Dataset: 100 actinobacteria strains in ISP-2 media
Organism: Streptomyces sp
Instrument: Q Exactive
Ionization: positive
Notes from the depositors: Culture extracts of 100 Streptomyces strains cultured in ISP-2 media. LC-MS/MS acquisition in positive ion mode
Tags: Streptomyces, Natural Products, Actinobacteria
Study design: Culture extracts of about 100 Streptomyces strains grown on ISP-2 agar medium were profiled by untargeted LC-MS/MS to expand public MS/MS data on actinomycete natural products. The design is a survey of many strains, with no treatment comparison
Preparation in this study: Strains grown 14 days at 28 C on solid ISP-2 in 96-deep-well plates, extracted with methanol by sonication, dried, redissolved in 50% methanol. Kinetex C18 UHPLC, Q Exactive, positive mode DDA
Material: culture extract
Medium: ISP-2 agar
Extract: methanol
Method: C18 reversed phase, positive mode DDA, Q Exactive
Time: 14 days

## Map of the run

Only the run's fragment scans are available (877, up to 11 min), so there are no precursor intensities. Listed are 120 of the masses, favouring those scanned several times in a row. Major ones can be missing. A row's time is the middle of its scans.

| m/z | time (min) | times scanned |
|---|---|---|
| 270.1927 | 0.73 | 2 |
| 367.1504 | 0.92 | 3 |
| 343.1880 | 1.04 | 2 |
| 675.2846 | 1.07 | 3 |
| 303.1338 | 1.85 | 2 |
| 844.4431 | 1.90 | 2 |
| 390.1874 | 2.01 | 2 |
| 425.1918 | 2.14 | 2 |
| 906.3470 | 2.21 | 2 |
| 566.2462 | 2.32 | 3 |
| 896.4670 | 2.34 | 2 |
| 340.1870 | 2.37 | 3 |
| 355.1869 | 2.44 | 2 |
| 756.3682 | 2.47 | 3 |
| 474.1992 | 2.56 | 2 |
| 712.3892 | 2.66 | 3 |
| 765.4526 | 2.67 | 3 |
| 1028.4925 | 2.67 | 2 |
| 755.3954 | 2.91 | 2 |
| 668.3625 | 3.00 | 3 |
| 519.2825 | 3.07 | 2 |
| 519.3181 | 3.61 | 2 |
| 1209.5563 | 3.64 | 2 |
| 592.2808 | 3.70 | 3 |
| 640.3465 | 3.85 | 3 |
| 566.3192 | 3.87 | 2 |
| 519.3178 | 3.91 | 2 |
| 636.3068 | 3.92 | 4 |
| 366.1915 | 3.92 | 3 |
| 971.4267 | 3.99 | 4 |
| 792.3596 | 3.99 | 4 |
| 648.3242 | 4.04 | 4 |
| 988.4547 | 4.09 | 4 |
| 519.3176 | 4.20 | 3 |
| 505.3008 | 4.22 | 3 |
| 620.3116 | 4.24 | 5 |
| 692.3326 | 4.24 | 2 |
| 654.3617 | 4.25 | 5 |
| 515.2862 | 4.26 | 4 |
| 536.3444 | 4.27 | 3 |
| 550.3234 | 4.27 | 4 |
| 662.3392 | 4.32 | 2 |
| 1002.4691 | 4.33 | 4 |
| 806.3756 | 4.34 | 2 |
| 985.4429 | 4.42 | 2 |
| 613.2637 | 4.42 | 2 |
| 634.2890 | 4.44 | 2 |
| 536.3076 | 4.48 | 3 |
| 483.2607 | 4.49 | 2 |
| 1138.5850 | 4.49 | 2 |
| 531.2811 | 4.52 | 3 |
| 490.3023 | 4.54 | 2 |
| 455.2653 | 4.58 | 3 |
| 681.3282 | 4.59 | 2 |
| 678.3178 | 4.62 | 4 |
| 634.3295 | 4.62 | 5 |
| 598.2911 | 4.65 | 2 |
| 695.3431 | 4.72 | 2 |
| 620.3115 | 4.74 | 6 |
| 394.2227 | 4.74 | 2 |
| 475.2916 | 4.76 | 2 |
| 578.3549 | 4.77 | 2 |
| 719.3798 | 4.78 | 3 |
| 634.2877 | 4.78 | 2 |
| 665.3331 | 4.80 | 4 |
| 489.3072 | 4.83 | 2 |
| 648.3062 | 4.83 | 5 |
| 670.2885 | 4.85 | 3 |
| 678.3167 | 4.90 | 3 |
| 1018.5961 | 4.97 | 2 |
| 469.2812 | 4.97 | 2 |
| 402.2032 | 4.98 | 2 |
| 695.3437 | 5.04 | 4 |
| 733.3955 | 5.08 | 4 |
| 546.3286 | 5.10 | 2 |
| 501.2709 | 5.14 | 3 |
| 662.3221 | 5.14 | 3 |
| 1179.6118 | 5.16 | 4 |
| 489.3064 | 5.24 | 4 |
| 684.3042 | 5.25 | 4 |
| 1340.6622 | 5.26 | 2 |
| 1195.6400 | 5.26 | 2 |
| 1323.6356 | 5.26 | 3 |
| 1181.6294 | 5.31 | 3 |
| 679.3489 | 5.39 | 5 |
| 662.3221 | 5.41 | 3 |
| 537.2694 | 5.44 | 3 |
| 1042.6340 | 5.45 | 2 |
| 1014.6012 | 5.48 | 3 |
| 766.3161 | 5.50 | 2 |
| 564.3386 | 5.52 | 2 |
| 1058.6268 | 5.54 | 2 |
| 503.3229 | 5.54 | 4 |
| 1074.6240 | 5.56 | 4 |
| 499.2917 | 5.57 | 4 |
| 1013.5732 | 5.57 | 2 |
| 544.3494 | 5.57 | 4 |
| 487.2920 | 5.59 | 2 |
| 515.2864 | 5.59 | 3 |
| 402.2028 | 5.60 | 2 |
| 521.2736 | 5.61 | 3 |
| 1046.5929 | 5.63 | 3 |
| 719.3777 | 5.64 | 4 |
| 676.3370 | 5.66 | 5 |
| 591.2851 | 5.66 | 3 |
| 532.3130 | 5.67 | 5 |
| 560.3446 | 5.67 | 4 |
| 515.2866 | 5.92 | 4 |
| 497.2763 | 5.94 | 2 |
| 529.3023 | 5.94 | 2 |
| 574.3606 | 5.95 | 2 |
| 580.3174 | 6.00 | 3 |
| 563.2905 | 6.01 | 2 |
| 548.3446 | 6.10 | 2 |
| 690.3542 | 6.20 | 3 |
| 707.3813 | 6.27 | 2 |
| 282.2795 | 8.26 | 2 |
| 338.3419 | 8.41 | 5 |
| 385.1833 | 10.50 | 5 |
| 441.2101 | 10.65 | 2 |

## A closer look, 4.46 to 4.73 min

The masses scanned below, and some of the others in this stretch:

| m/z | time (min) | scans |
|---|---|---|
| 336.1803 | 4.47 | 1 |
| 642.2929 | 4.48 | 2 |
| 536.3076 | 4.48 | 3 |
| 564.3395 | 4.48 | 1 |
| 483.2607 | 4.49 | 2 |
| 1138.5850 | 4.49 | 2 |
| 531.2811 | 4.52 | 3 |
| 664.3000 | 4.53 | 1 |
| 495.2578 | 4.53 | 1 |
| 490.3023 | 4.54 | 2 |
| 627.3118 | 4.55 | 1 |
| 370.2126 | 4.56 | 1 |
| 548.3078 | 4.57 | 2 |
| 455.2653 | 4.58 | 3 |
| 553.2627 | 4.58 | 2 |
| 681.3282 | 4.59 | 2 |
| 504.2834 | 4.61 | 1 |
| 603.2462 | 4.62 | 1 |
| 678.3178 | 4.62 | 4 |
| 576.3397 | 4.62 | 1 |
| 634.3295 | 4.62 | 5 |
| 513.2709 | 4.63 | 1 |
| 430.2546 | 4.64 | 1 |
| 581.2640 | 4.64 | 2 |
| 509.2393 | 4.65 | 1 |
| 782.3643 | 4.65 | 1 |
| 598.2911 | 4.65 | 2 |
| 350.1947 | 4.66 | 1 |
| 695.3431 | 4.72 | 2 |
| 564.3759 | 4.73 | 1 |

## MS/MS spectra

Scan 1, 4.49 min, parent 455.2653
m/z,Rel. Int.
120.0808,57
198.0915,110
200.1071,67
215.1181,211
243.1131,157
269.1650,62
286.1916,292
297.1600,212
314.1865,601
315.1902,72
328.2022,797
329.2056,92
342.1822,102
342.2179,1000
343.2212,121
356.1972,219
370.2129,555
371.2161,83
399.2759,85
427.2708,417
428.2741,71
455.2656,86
Ion C25H35N4O4+, likely [M+H]+ of C25H34N4O4; structure open. Estimated probability 0.99. Likely class: Carboxylic acids and derivatives.
Peak formulas, by exact mass:
- 198.0915 = C13H12NO+
- 200.1071 = C13H14NO+
- 215.1181 = C13H15N2O+
- 243.1131 = C14H15N2O2+
- 269.1650 = C17H21N2O+
- 286.1916 = C17H24N3O+
- 297.1600 = C18H21N2O2+
- 314.1865 = C18H24N3O2+
- 328.2022 = C19H26N3O2+
- 342.1822 = C19H24N3O3+
- 342.2179 = C20H28N3O2+
- 356.1972 = C20H26N3O3+ loss of C5H9NO
- 370.2129 = C21H28N3O3+ loss of C4H7NO
- 399.2759 = C23H35N4O2+ loss of C2O2
- 427.2708 = C24H35N4O3+ loss of CO
- 455.2656 = precursor

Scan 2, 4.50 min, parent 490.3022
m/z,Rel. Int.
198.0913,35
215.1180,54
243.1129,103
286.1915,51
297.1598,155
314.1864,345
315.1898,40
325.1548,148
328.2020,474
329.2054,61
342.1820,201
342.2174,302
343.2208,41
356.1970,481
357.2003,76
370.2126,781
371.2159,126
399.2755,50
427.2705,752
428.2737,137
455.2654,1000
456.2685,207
Ion C25H40N5O5+, likely [M+NH4]+ of C25H36N4O5; structure open. Estimated probability 0.84.
Peak formulas, by exact mass:
- 215.1180 = C13H15N2O+
- 243.1129 = C14H15N2O2+
- 286.1915 = C17H24N3O+
- 297.1598 = C18H21N2O2+
- 314.1864 = C18H24N3O2+
- 328.2020 = C19H26N3O2+
- 342.1820 = C19H24N3O3+
- 342.2174 = C20H28N3O2+
- 356.1970 = C20H26N3O3+
- 370.2126 = C21H28N3O3+
- 399.2755 = C23H35N4O2+ loss of C2H5NO3
- 427.2705 = C24H35N4O3+ loss of CH5NO2
- 455.2654 = C25H35N4O4+ loss of H2O + NH3

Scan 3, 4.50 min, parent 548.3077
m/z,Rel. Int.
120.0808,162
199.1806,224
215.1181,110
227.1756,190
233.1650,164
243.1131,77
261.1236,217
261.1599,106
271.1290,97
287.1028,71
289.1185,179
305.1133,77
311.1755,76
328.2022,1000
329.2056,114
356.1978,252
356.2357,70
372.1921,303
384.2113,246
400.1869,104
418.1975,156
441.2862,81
Ion C27H42N5O7+, likely [M+NH4]+ of C27H38N4O7; structure open. Estimated probability 0.95.
Peak formulas, by exact mass:
- 199.1806 = C11H23N2O+
- 215.1181 = C13H15N2O+
- 227.1756 = C12H23N2O2+
- 233.1650 = C14H21N2O+
- 243.1131 = C14H15N2O2+
- 261.1236 = C14H17N2O3+
- 261.1599 = C15H21N2O2+
- 271.1290 = C12H19N2O5+
- 287.1028 = C15H15N2O4+
- 289.1185 = C15H17N2O4+
- 305.1133 = C15H17N2O5+
- 311.1755 = C19H23N2O2+
- 328.2022 = C19H26N3O2+
- 356.1978 = C20H26N3O3+
- 372.1921 = C20H26N3O4+
- 384.2113 = C18H30N3O6+
- 400.1869 = C21H26N3O5+
- 418.1975 = C21H28N3O6+

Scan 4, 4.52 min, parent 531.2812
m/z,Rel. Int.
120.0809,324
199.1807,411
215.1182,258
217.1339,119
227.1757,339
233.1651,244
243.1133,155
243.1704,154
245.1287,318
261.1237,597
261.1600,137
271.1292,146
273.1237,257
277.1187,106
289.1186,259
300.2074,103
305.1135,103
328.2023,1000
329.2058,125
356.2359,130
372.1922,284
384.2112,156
Elutes with scan 3, and together they fit one molecule, C27H38N4O7, as [M+NH4]+ there and [M+H]+ here. That would make the ion C27H39N4O7+.
Peak formulas, by exact mass:
- 199.1807 = C11H23N2O+
- 215.1182 = C13H15N2O+
- 217.1339 = C13H17N2O+
- 227.1757 = C12H23N2O2+
- 233.1651 = C14H21N2O+
- 243.1133 = C14H15N2O2+
- 243.1704 = C12H23N2O3+
- 245.1287 = C14H17N2O2+
- 261.1237 = C14H17N2O3+
- 261.1600 = C15H21N2O2+
- 271.1292 = C12H19N2O5+
- 273.1237 = C15H17N2O3+
- 277.1187 = C14H17N2O4+
- 289.1186 = C15H17N2O4+
- 300.2074 = C18H26N3O+
- 305.1135 = C15H17N2O5+
- 328.2023 = C19H26N3O2+
- 356.2359 = C26H30N+
- 372.1922 = C20H26N3O4+
- 384.2112 = C18H30N3O6+

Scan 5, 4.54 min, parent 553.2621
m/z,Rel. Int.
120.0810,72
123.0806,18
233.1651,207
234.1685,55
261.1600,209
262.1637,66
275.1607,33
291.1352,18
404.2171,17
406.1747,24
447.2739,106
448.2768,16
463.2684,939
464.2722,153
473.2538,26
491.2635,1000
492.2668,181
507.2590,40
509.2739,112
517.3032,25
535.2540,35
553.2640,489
Comes out with scan 3, and together they fit one molecule, C27H38N4O7, as [M+NH4]+ there and [M+Na]+ here. The ion is then C27H38N4NaO7+.
Peak formulas, by exact mass:
- 233.1651 = C14H21N2O+
- 447.2739 = C25H36N4NaO2+
- 491.2635 = C26H36N4NaO4+ loss of CH2O3
- 509.2739 = C26H38N4NaO5+ loss of CO2
- 553.2640 = precursor

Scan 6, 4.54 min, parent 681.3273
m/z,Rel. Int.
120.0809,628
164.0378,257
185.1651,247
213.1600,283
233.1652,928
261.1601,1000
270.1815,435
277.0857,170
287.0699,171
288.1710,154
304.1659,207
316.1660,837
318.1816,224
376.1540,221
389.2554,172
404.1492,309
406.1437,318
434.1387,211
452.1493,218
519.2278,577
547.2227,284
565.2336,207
Ion formula probably C39H45N4O7+. Estimated probability 0.56.
Peak formulas, by exact mass:
- 185.1651 = C10H21N2O+
- 213.1600 = C11H21N2O2+
- 233.1652 = C14H21N2O+
- 261.1601 = C15H21N2O2+
- 270.1815 = C13H24N3O3+
- 277.0857 = C18H13O3+
- 287.0699 = C19H11O3+
- 288.1710 = C16H22N3O2+
- 304.1659 = C16H22N3O3+
- 316.1660 = C17H22N3O3+
- 318.1816 = C17H24N3O3+
- 376.1540 = C23H22NO4+
- 404.1492 = C24H22NO5+
- 406.1437 = C27H20NO3+
- 434.1387 = C28H20NO4+
- 452.1493 = C28H22NO5+
- 519.2278 = C33H31N2O4+
- 547.2227 = C34H31N2O5+
- 565.2336 = C34H33N2O6+

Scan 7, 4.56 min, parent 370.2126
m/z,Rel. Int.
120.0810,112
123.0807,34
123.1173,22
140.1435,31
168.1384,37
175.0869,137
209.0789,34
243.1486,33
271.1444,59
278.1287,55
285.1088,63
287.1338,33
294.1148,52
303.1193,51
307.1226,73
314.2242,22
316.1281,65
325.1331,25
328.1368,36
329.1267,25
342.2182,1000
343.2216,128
Ion formula probably C21H28N3O3+. Estimated probability 0.81.
Peak formulas, by exact mass:
- 175.0869 = C10H11N2O+
- 271.1444 = C16H19N2O2+ loss of C5H9NO
- 342.2182 = C20H28N3O2+ loss of CO

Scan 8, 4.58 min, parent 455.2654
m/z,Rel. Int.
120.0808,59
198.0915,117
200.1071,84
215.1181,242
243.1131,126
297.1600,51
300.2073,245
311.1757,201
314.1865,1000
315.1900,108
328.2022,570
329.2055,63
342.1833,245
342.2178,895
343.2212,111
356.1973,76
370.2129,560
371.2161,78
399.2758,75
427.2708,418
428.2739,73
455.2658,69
Comes out with scan 2, and together they fit one molecule, C25H36N4O5, as [M+NH4]+ there and [M+H-H2O]+ here. The ion is then C25H35N4O4+.
Peak formulas, by exact mass:
- 198.0915 = C13H12NO+
- 200.1071 = C13H14NO+
- 215.1181 = C13H15N2O+
- 243.1131 = C14H15N2O2+
- 297.1600 = C18H21N2O2+
- 300.2073 = C18H26N3O+
- 311.1757 = C19H23N2O2+
- 314.1865 = C18H24N3O2+
- 328.2022 = C19H26N3O2+
- 342.2178 = C20H28N3O2+
- 356.1973 = C20H26N3O3+ loss of C5H9NO
- 370.2129 = C21H28N3O3+ loss of C4H7NO
- 399.2758 = C23H35N4O2+ loss of C2O2
- 427.2708 = C24H35N4O3+ loss of CO
- 455.2658 = precursor

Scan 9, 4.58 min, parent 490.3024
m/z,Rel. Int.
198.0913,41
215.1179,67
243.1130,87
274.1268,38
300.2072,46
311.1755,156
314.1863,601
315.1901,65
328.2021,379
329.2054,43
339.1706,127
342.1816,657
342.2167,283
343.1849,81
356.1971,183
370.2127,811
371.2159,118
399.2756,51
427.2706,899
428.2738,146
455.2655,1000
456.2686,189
Ion C25H40N5O5+, likely [M+NH4]+ of C25H36N4O5; structure open. Estimated probability 0.84.
Peak formulas, by exact mass:
- 198.0913 = C13H12NO+
- 215.1179 = C13H15N2O+
- 243.1130 = C14H15N2O2+
- 300.2072 = C18H26N3O+
- 311.1755 = C19H23N2O2+
- 314.1863 = C18H24N3O2+
- 328.2021 = C19H26N3O2+
- 342.1816 = C19H24N3O3+
- 342.2167 = C20H28N3O2+
- 356.1971 = C20H26N3O3+
- 370.2127 = C21H28N3O3+
- 399.2756 = C23H35N4O2+ loss of C2H5NO3
- 427.2706 = C24H35N4O3+ loss of CH5NO2
- 455.2655 = C25H35N4O4+ loss of H2O + NH3

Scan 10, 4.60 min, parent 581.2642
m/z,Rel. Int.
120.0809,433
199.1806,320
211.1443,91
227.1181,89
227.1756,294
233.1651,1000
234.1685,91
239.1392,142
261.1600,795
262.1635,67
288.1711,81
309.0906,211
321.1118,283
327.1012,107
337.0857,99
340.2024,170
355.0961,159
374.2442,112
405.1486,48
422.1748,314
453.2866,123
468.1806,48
Tentatively CCC(C)C1N=C(O)C(Cc2ccccc2)N=C(O)C(C(CS(=O)(=O)O)C(C)=O)N=C(O)C(C(C)CC)N=C1O or a related isomer (C27H40N4O8S, [M+H]+). Estimated probability 0.50. Likely class: Carboxylic acids and derivatives.
Peak formulas, by exact mass:
- 199.1806 = C11H23N2O+
- 211.1443 = C11H19N2O2+
- 227.1756 = C12H23N2O2+
- 233.1651 = C14H21N2O+
- 239.1392 = C12H19N2O3+
- 261.1600 = C15H21N2O2+
- 288.1711 = C16H22N3O2+
- 321.1118 = C12H21N2O6S+
- 327.1012 = C14H19N2O5S+
- 337.0857 = C15H17N2O5S+
- 340.2024 = C20H26N3O2+
- 355.0961 = C15H19N2O6S+
- 374.2442 = C21H32N3O3+
- 405.1486 = C20H25N2O5S+
- 422.1748 = C20H28N3O5S+
- 468.1806 = C21H30N3O7S+
Possible structures for C27H40N4O8S [M+H]+ (probability):
- CCC(C)C1N=C(O)C(Cc2ccccc2)N=C(O)C(C(CS(=O)(=O)O)C(C)=O)N=C(O)C(C(C)CC)N=C1O 29%
- other 71%

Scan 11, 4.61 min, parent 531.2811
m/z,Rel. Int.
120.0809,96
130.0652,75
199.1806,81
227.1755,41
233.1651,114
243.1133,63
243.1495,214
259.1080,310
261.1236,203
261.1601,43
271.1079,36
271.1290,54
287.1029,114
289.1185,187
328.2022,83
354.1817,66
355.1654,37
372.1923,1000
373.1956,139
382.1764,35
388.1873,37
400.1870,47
Appears at about the same time as scan 3, and together they fit one molecule, C27H38N4O7, as [M+NH4]+ there and [M+H]+ here. That would make the ion C27H39N4O7+.
Peak formulas, by exact mass:
- 130.0652 = C9H8N+
- 199.1806 = C11H23N2O+
- 227.1755 = C12H23N2O2+
- 233.1651 = C14H21N2O+
- 243.1133 = C14H15N2O2+
- 243.1495 = C15H19N2O+
- 259.1080 = C14H15N2O3+
- 261.1236 = C14H17N2O3+
- 261.1601 = C15H21N2O2+
- 271.1290 = C12H19N2O5+
- 287.1029 = C15H15N2O4+
- 289.1185 = C15H17N2O4+
- 328.2022 = C19H26N3O2+
- 354.1817 = C20H24N3O3+
- 372.1923 = C20H26N3O4+
- 400.1870 = C21H26N3O5+

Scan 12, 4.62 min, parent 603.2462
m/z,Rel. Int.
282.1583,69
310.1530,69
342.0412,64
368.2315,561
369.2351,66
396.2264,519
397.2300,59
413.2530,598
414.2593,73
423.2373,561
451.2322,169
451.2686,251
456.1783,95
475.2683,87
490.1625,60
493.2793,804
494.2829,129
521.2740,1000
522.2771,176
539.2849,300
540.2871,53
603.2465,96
Comes out with scan 10, and the two masses fit one molecule, C27H40N4O8S, as [M+H]+ there and [M+Na]+ here. So this ion is probably C27H40N4NaO8S+.
Peak formulas, by exact mass:
- 282.1583 = C15H21N3NaO+
- 310.1530 = C16H21N3NaO2+
- 342.0412 = C15H13NNaO5S+
- 493.2793 = C26H38N4NaO4+
- 521.2740 = C27H38N4NaO5+ loss of H2O3S
- 539.2849 = C27H40N4NaO6+ loss of O2S
- 603.2465 = precursor
Possible structures for C27H40N4O8S [M+Na]+ (probability):
- CCC(C)C1N=C(O)C(Cc2ccccc2)N=C(O)C(C(CS(=O)(=O)O)C(C)=O)N=C(O)C(C(C)CC)N=C1O 11%
- other 89%

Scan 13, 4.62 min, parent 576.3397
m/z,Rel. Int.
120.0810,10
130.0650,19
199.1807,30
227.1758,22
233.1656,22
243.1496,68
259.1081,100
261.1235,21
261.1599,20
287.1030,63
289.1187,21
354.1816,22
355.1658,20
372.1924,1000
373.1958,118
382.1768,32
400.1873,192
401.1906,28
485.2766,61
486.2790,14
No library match. No formula scored well.

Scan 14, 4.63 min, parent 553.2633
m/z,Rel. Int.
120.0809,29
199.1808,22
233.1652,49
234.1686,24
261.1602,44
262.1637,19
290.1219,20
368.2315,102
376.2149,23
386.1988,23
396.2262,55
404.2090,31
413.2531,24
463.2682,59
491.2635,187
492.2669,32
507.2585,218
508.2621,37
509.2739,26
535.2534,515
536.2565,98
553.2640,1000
Elutes with scan 3, and together they fit one molecule, C27H38N4O7, as [M+NH4]+ there and [M+Na]+ here. The ion is then C27H38N4NaO7+.
Peak formulas, by exact mass:
- 199.1808 = C11H23N2O+
- 233.1652 = C14H21N2O+
- 491.2635 = C26H36N4NaO4+ loss of CH2O3
- 507.2585 = C26H36N4NaO5+ loss of CH2O2
- 509.2739 = C26H38N4NaO5+ loss of CO2
- 535.2534 = C27H36N4NaO6+ loss of H2O
- 553.2640 = precursor

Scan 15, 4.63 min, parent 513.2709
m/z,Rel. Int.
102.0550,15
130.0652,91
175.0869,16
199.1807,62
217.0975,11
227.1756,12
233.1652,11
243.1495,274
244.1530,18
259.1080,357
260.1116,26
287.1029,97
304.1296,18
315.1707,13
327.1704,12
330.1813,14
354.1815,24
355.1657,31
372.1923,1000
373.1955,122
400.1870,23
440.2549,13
Ion C27H37N4O6+, likely [M+H]+ of C27H36N4O6; structure open. Estimated probability 0.98.
Peak formulas, by exact mass:
- 130.0652 = C9H8N+
- 199.1807 = C11H23N2O+
- 243.1495 = C15H19N2O+
- 259.1080 = C14H15N2O3+
- 287.1029 = C15H15N2O4+
- 372.1923 = C20H26N3O4+

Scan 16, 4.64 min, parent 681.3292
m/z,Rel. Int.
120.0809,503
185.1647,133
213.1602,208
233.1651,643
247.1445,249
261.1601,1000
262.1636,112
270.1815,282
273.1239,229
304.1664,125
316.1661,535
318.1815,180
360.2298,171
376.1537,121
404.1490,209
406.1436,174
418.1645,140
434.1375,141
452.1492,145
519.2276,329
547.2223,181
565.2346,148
Ion formula probably C39H45N4O7+. Estimated probability 0.56.
Peak formulas, by exact mass:
- 185.1647 = C10H21N2O+
- 213.1602 = C11H21N2O2+
- 233.1651 = C14H21N2O+
- 247.1445 = C14H19N2O2+
- 261.1601 = C15H21N2O2+
- 270.1815 = C13H24N3O3+
- 273.1239 = C15H17N2O3+
- 304.1664 = C16H22N3O3+
- 316.1661 = C17H22N3O3+
- 318.1815 = C17H24N3O3+
- 376.1537 = C23H22NO4+
- 404.1490 = C24H22NO5+
- 406.1436 = C27H20NO3+
- 418.1645 = C25H24NO5+
- 434.1375 = C28H20NO4+
- 452.1492 = C28H22NO5+
- 519.2276 = C33H31N2O4+
- 547.2223 = C34H31N2O5+
- 565.2346 = C34H33N2O6+

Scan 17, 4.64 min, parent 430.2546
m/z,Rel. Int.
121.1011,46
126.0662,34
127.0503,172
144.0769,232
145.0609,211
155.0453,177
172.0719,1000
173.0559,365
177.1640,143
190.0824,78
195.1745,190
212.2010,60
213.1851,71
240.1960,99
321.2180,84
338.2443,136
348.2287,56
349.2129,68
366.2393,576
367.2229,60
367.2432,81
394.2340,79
Ion formula probably C20H36N3O7+. Estimated probability 0.81.
Peak formulas, by exact mass:
- 121.1011 = C9H13+
- 127.0503 = C5H7N2O2+
- 144.0769 = C5H10N3O2+
- 145.0609 = C5H9N2O3+
- 155.0453 = C6H7N2O3+
- 172.0719 = C6H10N3O3+
- 173.0559 = C6H9N2O4+
- 177.1640 = C13H21+
- 190.0824 = C6H12N3O4+
- 195.1745 = C13H23O+
- 212.2010 = C13H26NO+
- 213.1851 = C13H25O2+
- 240.1960 = C14H26NO2+
- 321.2180 = C18H29N2O3+
- 338.2443 = C18H32N3O3+ loss of C2H4O4
- 348.2287 = C19H30N3O3+
- 349.2129 = C19H29N2O4+
- 366.2393 = C19H32N3O4+ loss of CH2O2 + H2O
- 367.2229 = C19H31N2O5+ loss of CH5NO2
- 394.2340 = C20H32N3O5+ loss of 2 H2O

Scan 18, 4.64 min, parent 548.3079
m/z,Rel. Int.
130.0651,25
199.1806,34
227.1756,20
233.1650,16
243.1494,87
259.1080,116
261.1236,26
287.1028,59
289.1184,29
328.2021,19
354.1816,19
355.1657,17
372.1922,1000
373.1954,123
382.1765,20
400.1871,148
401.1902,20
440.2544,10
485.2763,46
Ion C27H42N5O7+, likely [M+NH4]+ of C27H38N4O7; structure open. Estimated probability 0.86.
Peak formulas, by exact mass:
- 243.1494 = C15H19N2O+
- 259.1080 = C14H15N2O3+
- 287.1028 = C15H15N2O4+
- 372.1922 = C20H26N3O4+
- 400.1871 = C21H26N3O5+
- 485.2763 = C26H37N4O5+ loss of CH5NO2

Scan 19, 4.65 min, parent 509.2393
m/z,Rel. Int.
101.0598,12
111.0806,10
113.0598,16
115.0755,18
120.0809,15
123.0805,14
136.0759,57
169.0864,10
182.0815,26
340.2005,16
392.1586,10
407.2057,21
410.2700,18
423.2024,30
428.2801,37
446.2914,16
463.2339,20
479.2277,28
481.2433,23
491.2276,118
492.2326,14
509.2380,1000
Ion C25H34N4NaO6+, likely [M+Na]+ of C25H34N4O6; structure open. Another ion of the same compound would help confirm this. Estimated probability 0.70.
Peak formulas, by exact mass:
- 101.0598 = C5H9O2+
- 111.0806 = C7H11O+
- 113.0598 = C6H9O2+
- 115.0755 = C6H11O2+
- 123.0805 = C8H11O+
- 136.0759 = C8H10NO+
- 169.0864 = C9H13O3+
- 182.0815 = C9H12NO3+
- 463.2339 = C24H32N4NaO4+ loss of CH2O2
- 479.2277 = C24H32N4NaO5+ loss of CH2O
- 481.2433 = C24H34N4NaO5+ loss of CO
- 491.2276 = C25H32N4NaO5+ loss of H2O
- 509.2380 = precursor

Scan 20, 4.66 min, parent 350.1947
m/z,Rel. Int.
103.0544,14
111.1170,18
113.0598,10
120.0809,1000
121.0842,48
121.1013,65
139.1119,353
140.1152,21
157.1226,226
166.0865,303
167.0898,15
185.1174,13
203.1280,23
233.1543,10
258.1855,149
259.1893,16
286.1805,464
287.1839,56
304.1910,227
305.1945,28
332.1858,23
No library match. Ranked ion formulas (unconfirmed): C19H28NO5+, score 0.88. If right, neutral C19H27NO5, [M+H]+. Under C19H28NO5+: peaks explained: 304.1910 C18H26NO3+, 286.1805 C18H24NO2+, 258.1855 C17H24NO+, 166.0865 C9H12NO2+, 157.1226 C9H17O2+, 139.1119 C9H15O+, 121.1013 C9H13+.

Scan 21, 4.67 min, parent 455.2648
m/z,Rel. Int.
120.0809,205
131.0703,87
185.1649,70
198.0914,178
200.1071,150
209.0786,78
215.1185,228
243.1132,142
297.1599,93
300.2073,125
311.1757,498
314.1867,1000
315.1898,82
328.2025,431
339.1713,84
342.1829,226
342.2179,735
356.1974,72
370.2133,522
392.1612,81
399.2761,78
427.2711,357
Appears at about the same time as scan 2, and the two masses fit one molecule, C25H36N4O5, as [M+NH4]+ there and [M+H-H2O]+ here. So this ion is probably C25H35N4O4+.
Peak formulas, by exact mass:
- 131.0703 = C6H11O3+
- 185.1649 = C10H21N2O+
- 198.0914 = C13H12NO+
- 200.1071 = C13H14NO+
- 215.1185 = C13H15N2O+
- 243.1132 = C14H15N2O2+
- 297.1599 = C18H21N2O2+
- 300.2073 = C18H26N3O+
- 311.1757 = C19H23N2O2+
- 314.1867 = C18H24N3O2+
- 328.2025 = C19H26N3O2+
- 339.1713 = C20H23N2O3+
- 342.2179 = C20H28N3O2+
- 356.1974 = C20H26N3O3+ loss of C5H9NO
- 370.2133 = C21H28N3O3+ loss of C4H7NO
- 399.2761 = C23H35N4O2+ loss of C2O2
- 427.2711 = C24H35N4O3+ loss of CO

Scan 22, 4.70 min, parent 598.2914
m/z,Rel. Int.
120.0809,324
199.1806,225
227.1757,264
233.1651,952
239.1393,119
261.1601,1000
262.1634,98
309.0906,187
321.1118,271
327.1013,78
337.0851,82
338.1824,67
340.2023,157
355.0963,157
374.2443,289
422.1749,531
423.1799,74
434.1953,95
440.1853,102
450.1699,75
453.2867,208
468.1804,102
Elutes with scan 10, and together they fit one molecule, C27H40N4O8S, as [M+H]+ there and [M+NH4]+ here. So this ion is probably C27H44N5O8S+.
Peak formulas, by exact mass:
- 199.1806 = C11H23N2O+
- 227.1757 = C12H23N2O2+
- 233.1651 = C14H21N2O+
- 239.1393 = C12H19N2O3+
- 261.1601 = C15H21N2O2+
- 337.0851 = C15H17N2O5S+
- 355.0963 = C15H19N2O6S+
- 374.2443 = C21H32N3O3+
- 422.1749 = C20H28N3O5S+
- 440.1853 = C20H30N3O6S+
- 450.1699 = C21H28N3O6S+
- 468.1804 = C21H30N3O7S+

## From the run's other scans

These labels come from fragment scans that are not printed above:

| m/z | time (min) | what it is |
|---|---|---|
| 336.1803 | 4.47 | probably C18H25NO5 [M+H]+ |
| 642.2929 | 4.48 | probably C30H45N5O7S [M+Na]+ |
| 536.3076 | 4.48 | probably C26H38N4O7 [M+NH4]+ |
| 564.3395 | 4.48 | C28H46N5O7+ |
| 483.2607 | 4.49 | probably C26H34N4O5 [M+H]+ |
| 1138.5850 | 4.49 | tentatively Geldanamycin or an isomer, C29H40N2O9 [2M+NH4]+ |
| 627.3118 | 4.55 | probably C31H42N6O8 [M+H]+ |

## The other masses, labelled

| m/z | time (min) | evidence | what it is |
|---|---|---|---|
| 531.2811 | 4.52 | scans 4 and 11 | probably C27H38N4O7 [M+H]+ |
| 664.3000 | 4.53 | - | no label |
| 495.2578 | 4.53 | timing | probably [M+Na]+ of the molecule that gives 490.3023 (C25H36N4O5) |
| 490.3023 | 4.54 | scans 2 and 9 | probably C25H36N4O5 [M+NH4]+ |
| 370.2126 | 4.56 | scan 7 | tentatively C21H28N3O3+ |
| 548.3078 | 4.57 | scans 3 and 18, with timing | probably [M+NH4]+ of the molecule that gives 531.2811 (C27H38N4O7) |
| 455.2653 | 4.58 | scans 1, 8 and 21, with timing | probably [M+H-H2O]+ of the molecule that gives 490.3023 (C25H36N4O5) |
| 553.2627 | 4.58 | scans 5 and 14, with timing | probably [M+Na]+ of the molecule that gives 531.2811 (C27H38N4O7) |
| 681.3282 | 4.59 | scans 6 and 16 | tentatively C39H45N4O7+ |
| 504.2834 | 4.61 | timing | probably [M+NH4]+ of the molecule that gives 509.2393 (C25H34N4O6) |
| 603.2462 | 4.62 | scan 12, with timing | probably [M+Na]+ of the molecule that gives 581.2640 (C27H40N4O8S) |
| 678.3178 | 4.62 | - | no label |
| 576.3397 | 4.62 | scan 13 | no label |
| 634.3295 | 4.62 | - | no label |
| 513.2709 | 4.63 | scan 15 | probably C27H36N4O6 [M+H]+ |
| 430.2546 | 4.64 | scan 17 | tentatively C20H36N3O7+ |
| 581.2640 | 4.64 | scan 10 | tentatively CCC(C)C1N=C(O)C(Cc2ccccc2)N=C(O)C(C(CS(=O)(=O)O)C(C)=O)N=C(O)C(C(C)CC)N=C1O or an isomer, C27H40N4O8S [M+H]+ |
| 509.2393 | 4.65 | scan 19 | probably C25H34N4O6 [M+Na]+ |
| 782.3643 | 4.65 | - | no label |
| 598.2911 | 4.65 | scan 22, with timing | probably [M+NH4]+ of the molecule that gives 581.2640 (C27H40N4O8S) |
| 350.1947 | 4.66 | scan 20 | no label |
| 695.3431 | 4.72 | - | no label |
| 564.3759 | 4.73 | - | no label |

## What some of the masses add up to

- At 4.52 min, 3 masses probably come from one molecule, C27H38N4O7: 531.2811 [M+H]+, 553.2627 [M+Na]+ and 548.3078 [M+NH4]+.
- At 4.54 min, 3 masses probably come from one molecule, C25H36N4O5: 490.3023 [M+NH4]+, 495.2578 [M+Na]+ and 455.2653 [M+H-H2O]+.
- At 4.64 min, 3 masses probably come from one molecule, tentatively CCC(C)C1N=C(O)C(Cc2ccccc2)N=C(O)C(C(CS(=O)(=O)O)C(C)=O)N=C(O)C(C(C)CC)N=C1O or an isomer (C27H40N4O8S): 581.2640 [M+H]+, 603.2462 [M+Na]+ and 598.2911 [M+NH4]+.
- At 4.65 min, 2 masses probably come from one molecule, C25H34N4O6: 509.2393 [M+Na]+ and 504.2834 [M+NH4]+.